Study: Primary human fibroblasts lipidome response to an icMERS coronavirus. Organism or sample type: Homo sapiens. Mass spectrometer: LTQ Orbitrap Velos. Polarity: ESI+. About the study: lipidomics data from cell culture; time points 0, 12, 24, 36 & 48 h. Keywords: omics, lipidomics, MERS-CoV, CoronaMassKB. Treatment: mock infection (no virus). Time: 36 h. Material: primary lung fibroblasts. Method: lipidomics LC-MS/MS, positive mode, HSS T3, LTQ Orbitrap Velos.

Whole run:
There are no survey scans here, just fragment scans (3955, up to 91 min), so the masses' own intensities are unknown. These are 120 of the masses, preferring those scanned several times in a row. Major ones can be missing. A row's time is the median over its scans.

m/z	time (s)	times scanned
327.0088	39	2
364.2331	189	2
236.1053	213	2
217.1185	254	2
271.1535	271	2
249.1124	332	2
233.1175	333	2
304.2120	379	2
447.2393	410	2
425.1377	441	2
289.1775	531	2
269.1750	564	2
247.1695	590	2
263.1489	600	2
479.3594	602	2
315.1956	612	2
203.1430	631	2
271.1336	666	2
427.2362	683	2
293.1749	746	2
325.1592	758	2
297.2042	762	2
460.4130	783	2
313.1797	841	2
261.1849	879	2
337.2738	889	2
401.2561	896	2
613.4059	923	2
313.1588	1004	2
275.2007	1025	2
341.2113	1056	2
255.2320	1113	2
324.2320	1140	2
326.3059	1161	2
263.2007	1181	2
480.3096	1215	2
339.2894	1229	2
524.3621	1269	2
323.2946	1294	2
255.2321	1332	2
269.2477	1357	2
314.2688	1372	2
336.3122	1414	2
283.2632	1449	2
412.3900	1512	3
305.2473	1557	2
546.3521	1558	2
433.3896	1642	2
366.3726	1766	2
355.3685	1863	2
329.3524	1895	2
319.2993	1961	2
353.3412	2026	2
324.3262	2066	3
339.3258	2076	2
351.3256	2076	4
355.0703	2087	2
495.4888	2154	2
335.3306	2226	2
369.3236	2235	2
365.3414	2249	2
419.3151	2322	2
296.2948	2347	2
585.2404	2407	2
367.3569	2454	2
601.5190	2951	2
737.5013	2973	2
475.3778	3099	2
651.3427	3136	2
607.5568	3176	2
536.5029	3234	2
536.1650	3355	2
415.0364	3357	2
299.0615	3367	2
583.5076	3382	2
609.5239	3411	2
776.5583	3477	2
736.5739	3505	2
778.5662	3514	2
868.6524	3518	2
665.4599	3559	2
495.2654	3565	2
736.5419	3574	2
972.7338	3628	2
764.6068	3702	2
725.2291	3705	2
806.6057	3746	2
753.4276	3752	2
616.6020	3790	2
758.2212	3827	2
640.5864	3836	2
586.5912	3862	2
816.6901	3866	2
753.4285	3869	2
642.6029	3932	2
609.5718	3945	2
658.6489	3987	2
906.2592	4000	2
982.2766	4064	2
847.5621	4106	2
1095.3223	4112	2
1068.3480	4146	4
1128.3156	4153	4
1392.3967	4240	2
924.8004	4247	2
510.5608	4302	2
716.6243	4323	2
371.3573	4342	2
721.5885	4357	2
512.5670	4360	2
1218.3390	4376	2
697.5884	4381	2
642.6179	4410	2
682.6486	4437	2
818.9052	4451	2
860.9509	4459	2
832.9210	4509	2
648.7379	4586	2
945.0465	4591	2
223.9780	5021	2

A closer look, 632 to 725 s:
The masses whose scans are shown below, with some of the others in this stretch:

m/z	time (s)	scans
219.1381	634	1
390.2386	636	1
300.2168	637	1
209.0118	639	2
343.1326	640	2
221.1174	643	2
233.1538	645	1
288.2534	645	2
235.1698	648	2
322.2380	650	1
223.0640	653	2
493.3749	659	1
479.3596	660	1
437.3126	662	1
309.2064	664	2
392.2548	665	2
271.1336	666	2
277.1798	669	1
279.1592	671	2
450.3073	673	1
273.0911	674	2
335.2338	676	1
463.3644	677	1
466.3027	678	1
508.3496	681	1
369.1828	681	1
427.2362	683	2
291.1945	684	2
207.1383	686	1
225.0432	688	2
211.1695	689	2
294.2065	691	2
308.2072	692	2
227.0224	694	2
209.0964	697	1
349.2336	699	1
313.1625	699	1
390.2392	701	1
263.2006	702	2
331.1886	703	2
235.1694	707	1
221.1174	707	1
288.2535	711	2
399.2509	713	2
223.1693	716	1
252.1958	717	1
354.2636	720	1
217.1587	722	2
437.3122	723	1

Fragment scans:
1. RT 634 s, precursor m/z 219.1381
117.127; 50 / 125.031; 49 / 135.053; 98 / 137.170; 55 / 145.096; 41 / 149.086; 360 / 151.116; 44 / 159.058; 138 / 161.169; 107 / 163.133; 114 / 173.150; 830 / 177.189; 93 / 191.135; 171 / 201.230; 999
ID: Best ion formula, uncertain: C14H19O2+. A better scan would help confirm this. Some main peaks are unassigned, so the spectrum may be mixed.

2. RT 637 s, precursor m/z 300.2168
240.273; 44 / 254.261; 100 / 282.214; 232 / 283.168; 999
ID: Ion formula C16H30NO4+; adduct and structure open. A better scan would help confirm this. Some main peaks are unassigned, so the spectrum may be mixed.

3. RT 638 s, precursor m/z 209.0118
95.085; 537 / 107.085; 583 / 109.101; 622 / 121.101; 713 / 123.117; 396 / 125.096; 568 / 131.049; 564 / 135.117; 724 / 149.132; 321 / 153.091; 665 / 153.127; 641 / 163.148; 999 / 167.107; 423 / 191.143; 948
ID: No confident match or formula.

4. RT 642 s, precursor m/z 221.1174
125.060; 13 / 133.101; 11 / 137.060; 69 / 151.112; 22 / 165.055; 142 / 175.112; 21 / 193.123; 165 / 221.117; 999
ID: Ion formula C13H17O3+; adduct and structure open. (p = 1.00).
Peaks:
125.060: C7H9O2+
133.101: C10H13+
137.060: C8H9O2+
151.112: C10H15O+
165.055: C9H9O3+
175.112: C12H15O+
193.123: C12H17O2+
221.117: precursor

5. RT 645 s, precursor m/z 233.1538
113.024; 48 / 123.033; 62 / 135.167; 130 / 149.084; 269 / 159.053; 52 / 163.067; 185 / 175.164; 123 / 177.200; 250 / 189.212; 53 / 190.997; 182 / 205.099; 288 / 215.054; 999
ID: Ion formula C15H21O2+; adduct and structure open. A better scan would help confirm this. Some main peaks are unassigned, so the spectrum may be mixed.

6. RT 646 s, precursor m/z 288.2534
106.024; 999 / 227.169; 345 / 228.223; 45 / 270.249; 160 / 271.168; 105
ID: Best ion formula, uncertain: C16H34NO3+. Some main peaks are unassigned, so the spectrum may be mixed.

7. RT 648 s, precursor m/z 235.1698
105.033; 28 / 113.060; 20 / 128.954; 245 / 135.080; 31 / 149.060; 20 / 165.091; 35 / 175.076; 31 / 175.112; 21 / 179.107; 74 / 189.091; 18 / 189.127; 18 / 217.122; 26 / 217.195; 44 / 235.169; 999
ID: Best ion formula, uncertain: C15H23O2+.

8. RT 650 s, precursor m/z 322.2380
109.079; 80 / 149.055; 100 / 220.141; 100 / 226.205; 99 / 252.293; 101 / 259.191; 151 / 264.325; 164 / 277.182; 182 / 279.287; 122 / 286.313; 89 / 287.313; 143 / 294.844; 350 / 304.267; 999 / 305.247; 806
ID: Best ion formula, uncertain: C19H32NO3+. A better scan would help confirm this. Some main peaks are unassigned, so the spectrum may be mixed.

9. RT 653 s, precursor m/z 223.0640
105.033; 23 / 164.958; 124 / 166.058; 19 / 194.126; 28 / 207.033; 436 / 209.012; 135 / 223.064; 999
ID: Likely siloxane background ion. (p = 0.95)

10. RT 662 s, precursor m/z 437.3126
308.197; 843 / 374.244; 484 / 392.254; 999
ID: Best ion formula, uncertain: C23H41N4O4+. (p = 0.54).
Peaks:
308.197: C16H26N3O3+
374.244: C21H32N3O3+
392.254: C21H34N3O4+

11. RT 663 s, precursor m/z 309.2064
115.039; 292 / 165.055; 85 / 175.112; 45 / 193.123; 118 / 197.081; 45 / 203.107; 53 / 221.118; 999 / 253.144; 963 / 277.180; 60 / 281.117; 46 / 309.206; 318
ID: Ion formula C18H29O4+; adduct and structure open. (p = 0.99).
Peaks:
115.039: C5H7O3+
165.055: C9H9O3+
175.112: C12H15O+
193.123: C12H17O2+
197.081: C10H13O4+
221.118: C13H17O3+
253.144: C14H21O4+
277.180: C17H25O3+
309.206: precursor

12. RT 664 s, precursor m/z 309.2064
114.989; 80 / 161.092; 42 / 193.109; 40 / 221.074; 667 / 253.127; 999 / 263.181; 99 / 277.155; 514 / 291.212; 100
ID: Ion formula C18H29O4+; adduct and structure open. A better scan would help confirm this. Some main peaks are unassigned, so the spectrum may be mixed.

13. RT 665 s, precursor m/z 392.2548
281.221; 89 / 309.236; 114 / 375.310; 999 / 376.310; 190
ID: Ion formula C21H34N3O4+; adduct and structure open. A better scan would help confirm this. Some main peaks are unassigned, so the spectrum may be mixed.

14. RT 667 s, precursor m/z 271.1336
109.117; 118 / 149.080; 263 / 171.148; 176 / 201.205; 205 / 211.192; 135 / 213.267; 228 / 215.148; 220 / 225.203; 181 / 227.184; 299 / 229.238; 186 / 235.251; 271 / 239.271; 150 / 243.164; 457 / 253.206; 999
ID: Ion formula C17H19O3+; adduct and structure open. A better scan would help confirm this. Some main peaks are unassigned, so the spectrum may be mixed.

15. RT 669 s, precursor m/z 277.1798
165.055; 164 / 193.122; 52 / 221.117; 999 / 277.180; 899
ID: Ion formula C17H25O3+; adduct and structure open. (p = 1.00).
Peaks:
165.055: C9H9O3+
193.122: C12H17O2+
221.117: C13H17O3+
277.180: precursor

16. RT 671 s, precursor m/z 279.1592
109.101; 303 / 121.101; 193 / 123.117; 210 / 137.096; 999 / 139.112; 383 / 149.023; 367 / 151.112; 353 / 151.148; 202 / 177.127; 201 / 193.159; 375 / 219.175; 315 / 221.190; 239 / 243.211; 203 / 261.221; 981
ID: Ion C16H23O4+, likely [M+H]+ of C16H22O4; structure open. (p = 0.94).
Ranked candidates for C16H22O4 [M+H]+:
Dibutyl phthalate, CCCCOC(=O)c1ccccc1C(=O)OCCCC 11%
Diisobutyl phthalate, CC(C)COC(=O)c1ccccc1C(=O)OCC(C)C 3%
other 86%
Peaks:
109.101: C8H13+
121.101: C9H13+
123.117: C9H15+
137.096: C9H13O+
139.112: C9H15O+
149.023: C8H5O3+
151.112: C10H15O+
151.148: C11H19+
177.127: C12H17O+
193.159: C13H21O+

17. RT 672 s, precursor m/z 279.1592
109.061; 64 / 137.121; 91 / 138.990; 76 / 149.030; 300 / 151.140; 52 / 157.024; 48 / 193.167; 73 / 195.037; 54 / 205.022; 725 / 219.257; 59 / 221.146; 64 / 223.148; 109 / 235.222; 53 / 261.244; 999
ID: Ion formula C16H23O4+; adduct and structure open. A better scan would help confirm this. Some main peaks are unassigned, so the spectrum may be mixed.

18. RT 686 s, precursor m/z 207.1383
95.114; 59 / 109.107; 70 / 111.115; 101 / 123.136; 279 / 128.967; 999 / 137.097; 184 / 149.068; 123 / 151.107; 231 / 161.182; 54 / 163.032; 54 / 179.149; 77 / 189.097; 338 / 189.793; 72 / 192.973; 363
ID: Best ion formula, uncertain: C13H19O2+. A better scan would help confirm this. Some main peaks are unassigned, so the spectrum may be mixed.

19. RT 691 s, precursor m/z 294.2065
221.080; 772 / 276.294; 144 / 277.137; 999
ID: Best ion formula, uncertain: C17H28NO3+. Some main peaks are unassigned, so the spectrum may be mixed.

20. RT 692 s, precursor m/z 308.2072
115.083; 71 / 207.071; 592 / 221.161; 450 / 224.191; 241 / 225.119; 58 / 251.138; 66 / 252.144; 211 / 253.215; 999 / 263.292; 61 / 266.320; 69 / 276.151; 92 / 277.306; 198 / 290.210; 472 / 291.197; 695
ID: Best ion formula, uncertain: C14H30NO6+. This ion alone may not settle the call. Some main peaks are unassigned, so the spectrum may be mixed.

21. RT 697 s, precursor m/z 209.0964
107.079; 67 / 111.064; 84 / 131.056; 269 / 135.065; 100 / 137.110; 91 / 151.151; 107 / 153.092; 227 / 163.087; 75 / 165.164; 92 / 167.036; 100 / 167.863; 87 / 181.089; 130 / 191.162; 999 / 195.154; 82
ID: Not annotated.

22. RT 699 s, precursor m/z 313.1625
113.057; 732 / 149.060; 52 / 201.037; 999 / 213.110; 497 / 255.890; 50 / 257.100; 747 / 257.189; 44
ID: Ion C14H26NaO6+, likely [M+Na]+ of C14H26O6; structure open. (p = 0.74).
Ranked candidates for C14H26O6 [M+Na]+:
CC(C)(C)OC(=O)OCCCCOC(=O)OC(C)(C)C (in silico) 14%
other 86%
Peaks:
113.057: C4H10NaO2+
149.060: C9H9O2+
201.037: C6H10NaO6+
213.110: C9H18NaO4+
257.100: C10H18NaO6+

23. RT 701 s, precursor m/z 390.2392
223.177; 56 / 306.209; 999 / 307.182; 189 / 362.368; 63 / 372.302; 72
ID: Best ion formula, uncertain: C21H32N3O4+. A better scan would help confirm this.

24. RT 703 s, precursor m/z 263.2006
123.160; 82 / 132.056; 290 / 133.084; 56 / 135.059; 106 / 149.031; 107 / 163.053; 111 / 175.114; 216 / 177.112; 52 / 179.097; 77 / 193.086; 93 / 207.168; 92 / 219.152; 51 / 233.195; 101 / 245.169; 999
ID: Best ion formula, uncertain: C17H27O2+. A better scan would help confirm this. Some main peaks are unassigned, so the spectrum may be mixed.

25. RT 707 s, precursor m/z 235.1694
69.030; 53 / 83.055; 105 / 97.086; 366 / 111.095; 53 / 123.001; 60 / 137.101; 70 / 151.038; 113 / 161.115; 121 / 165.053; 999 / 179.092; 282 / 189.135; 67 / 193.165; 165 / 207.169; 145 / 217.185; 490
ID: Ion formula C15H23O2+; adduct and structure open. A better scan would help confirm this. Some main peaks are unassigned, so the spectrum may be mixed.

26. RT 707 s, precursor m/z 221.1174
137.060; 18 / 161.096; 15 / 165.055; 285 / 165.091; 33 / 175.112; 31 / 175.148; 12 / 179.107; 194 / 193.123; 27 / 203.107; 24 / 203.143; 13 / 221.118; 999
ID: Ion formula C13H17O3+; adduct and structure open. (p = 1.00).
Peaks:
137.060: C8H9O2+
161.096: C11H13O+
165.055: C9H9O3+
165.091: C10H13O2+
175.112: C12H15O+
179.107: C11H15O2+
193.123: C12H17O2+
203.107: C13H15O2+
221.118: precursor

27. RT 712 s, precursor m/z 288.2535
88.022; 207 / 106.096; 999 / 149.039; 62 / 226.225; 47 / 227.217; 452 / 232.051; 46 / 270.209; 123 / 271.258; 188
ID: Best ion formula, uncertain: C16H34NO3+. Some main peaks are unassigned, so the spectrum may be mixed.

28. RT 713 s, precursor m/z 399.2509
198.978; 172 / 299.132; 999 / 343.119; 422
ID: Ion formula C18H40O7P+; adduct and structure open. A better scan would help confirm this. Some main peaks are unassigned, so the spectrum may be mixed.

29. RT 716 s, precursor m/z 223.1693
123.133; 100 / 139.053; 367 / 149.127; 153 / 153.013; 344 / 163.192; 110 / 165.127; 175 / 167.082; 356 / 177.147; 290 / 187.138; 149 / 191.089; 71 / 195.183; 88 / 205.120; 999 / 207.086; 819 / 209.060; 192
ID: Ion formula C14H23O2+; adduct and structure open. A better scan would help confirm this. Some main peaks are unassigned, so the spectrum may be mixed.

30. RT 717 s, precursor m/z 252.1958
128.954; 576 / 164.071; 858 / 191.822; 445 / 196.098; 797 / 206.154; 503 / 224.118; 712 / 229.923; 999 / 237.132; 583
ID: Best ion formula, uncertain: C15H26NO2+.

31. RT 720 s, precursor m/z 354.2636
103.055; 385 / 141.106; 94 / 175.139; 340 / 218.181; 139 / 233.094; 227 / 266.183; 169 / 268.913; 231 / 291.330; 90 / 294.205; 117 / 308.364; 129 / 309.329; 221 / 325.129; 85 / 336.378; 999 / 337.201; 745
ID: Best ion formula, uncertain: C20H36NO4+. Some main peaks are unassigned, so the spectrum may be mixed.

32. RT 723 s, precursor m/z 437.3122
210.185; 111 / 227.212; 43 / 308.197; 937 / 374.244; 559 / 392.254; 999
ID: Best ion formula, uncertain: C23H41N4O4+. (p = 0.54).
Peaks:
210.185: C13H24NO+
227.212: C13H27N2O+
308.197: C16H26N3O3+
374.244: C21H32N3O3+
392.254: C21H34N3O4+

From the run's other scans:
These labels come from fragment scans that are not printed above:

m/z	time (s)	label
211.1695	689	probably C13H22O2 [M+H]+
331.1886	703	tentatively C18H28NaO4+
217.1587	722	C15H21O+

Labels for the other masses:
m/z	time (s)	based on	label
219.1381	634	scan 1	tentatively C14H19O2+ (the spectrum may be mixed)
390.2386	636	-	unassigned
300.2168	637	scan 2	probably C16H30NO4+ (the spectrum may be mixed)
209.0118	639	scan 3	unassigned
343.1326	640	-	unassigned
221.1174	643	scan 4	C13H17O3+
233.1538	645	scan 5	probably C15H21O2+ (the spectrum may be mixed)
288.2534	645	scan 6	tentatively C16H34NO3+ (the spectrum may be mixed)
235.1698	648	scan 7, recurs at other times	tentatively C15H23O2+ (perhaps background, or a peak's tail)
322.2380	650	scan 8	tentatively C19H32NO3+ (the spectrum may be mixed)
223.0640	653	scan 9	probably a siloxane background ion
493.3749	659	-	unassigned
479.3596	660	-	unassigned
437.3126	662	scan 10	tentatively C23H41N4O4+
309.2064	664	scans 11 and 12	C18H29O4+
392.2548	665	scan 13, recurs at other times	probably C21H34N3O4+ (the spectrum may be mixed) (perhaps background, or a peak's tail)
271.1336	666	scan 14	probably C17H19O3+ (the spectrum may be mixed)
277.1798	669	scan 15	C17H25O3+
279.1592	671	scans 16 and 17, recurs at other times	probably C16H22O4 [M+H]+ (perhaps background, or a peak's tail)
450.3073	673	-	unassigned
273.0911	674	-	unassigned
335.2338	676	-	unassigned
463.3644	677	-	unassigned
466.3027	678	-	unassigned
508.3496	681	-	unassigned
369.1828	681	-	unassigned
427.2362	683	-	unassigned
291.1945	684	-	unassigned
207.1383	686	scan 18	tentatively C13H19O2+ (the spectrum may be mixed)
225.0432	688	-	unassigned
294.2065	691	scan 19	tentatively C17H28NO3+ (the spectrum may be mixed)
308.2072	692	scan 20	tentatively C14H30NO6+ (the spectrum may be mixed)
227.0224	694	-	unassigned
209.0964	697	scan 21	unassigned
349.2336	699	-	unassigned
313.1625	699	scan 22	probably C14H26O6 [M+Na]+
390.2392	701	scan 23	tentatively C21H32N3O4+
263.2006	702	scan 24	tentatively C17H27O2+ (the spectrum may be mixed)
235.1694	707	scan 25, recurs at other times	probably C15H23O2+ (the spectrum may be mixed) (perhaps background, or a peak's tail)
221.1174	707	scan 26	C13H17O3+
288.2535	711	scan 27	tentatively C16H34NO3+ (the spectrum may be mixed)
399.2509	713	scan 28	probably C18H40O7P+ (the spectrum may be mixed)
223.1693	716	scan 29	probably C14H23O2+ (the spectrum may be mixed)
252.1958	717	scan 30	tentatively C15H26NO2+
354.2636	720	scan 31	tentatively C20H36NO4+ (the spectrum may be mixed)
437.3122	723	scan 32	tentatively C23H41N4O4+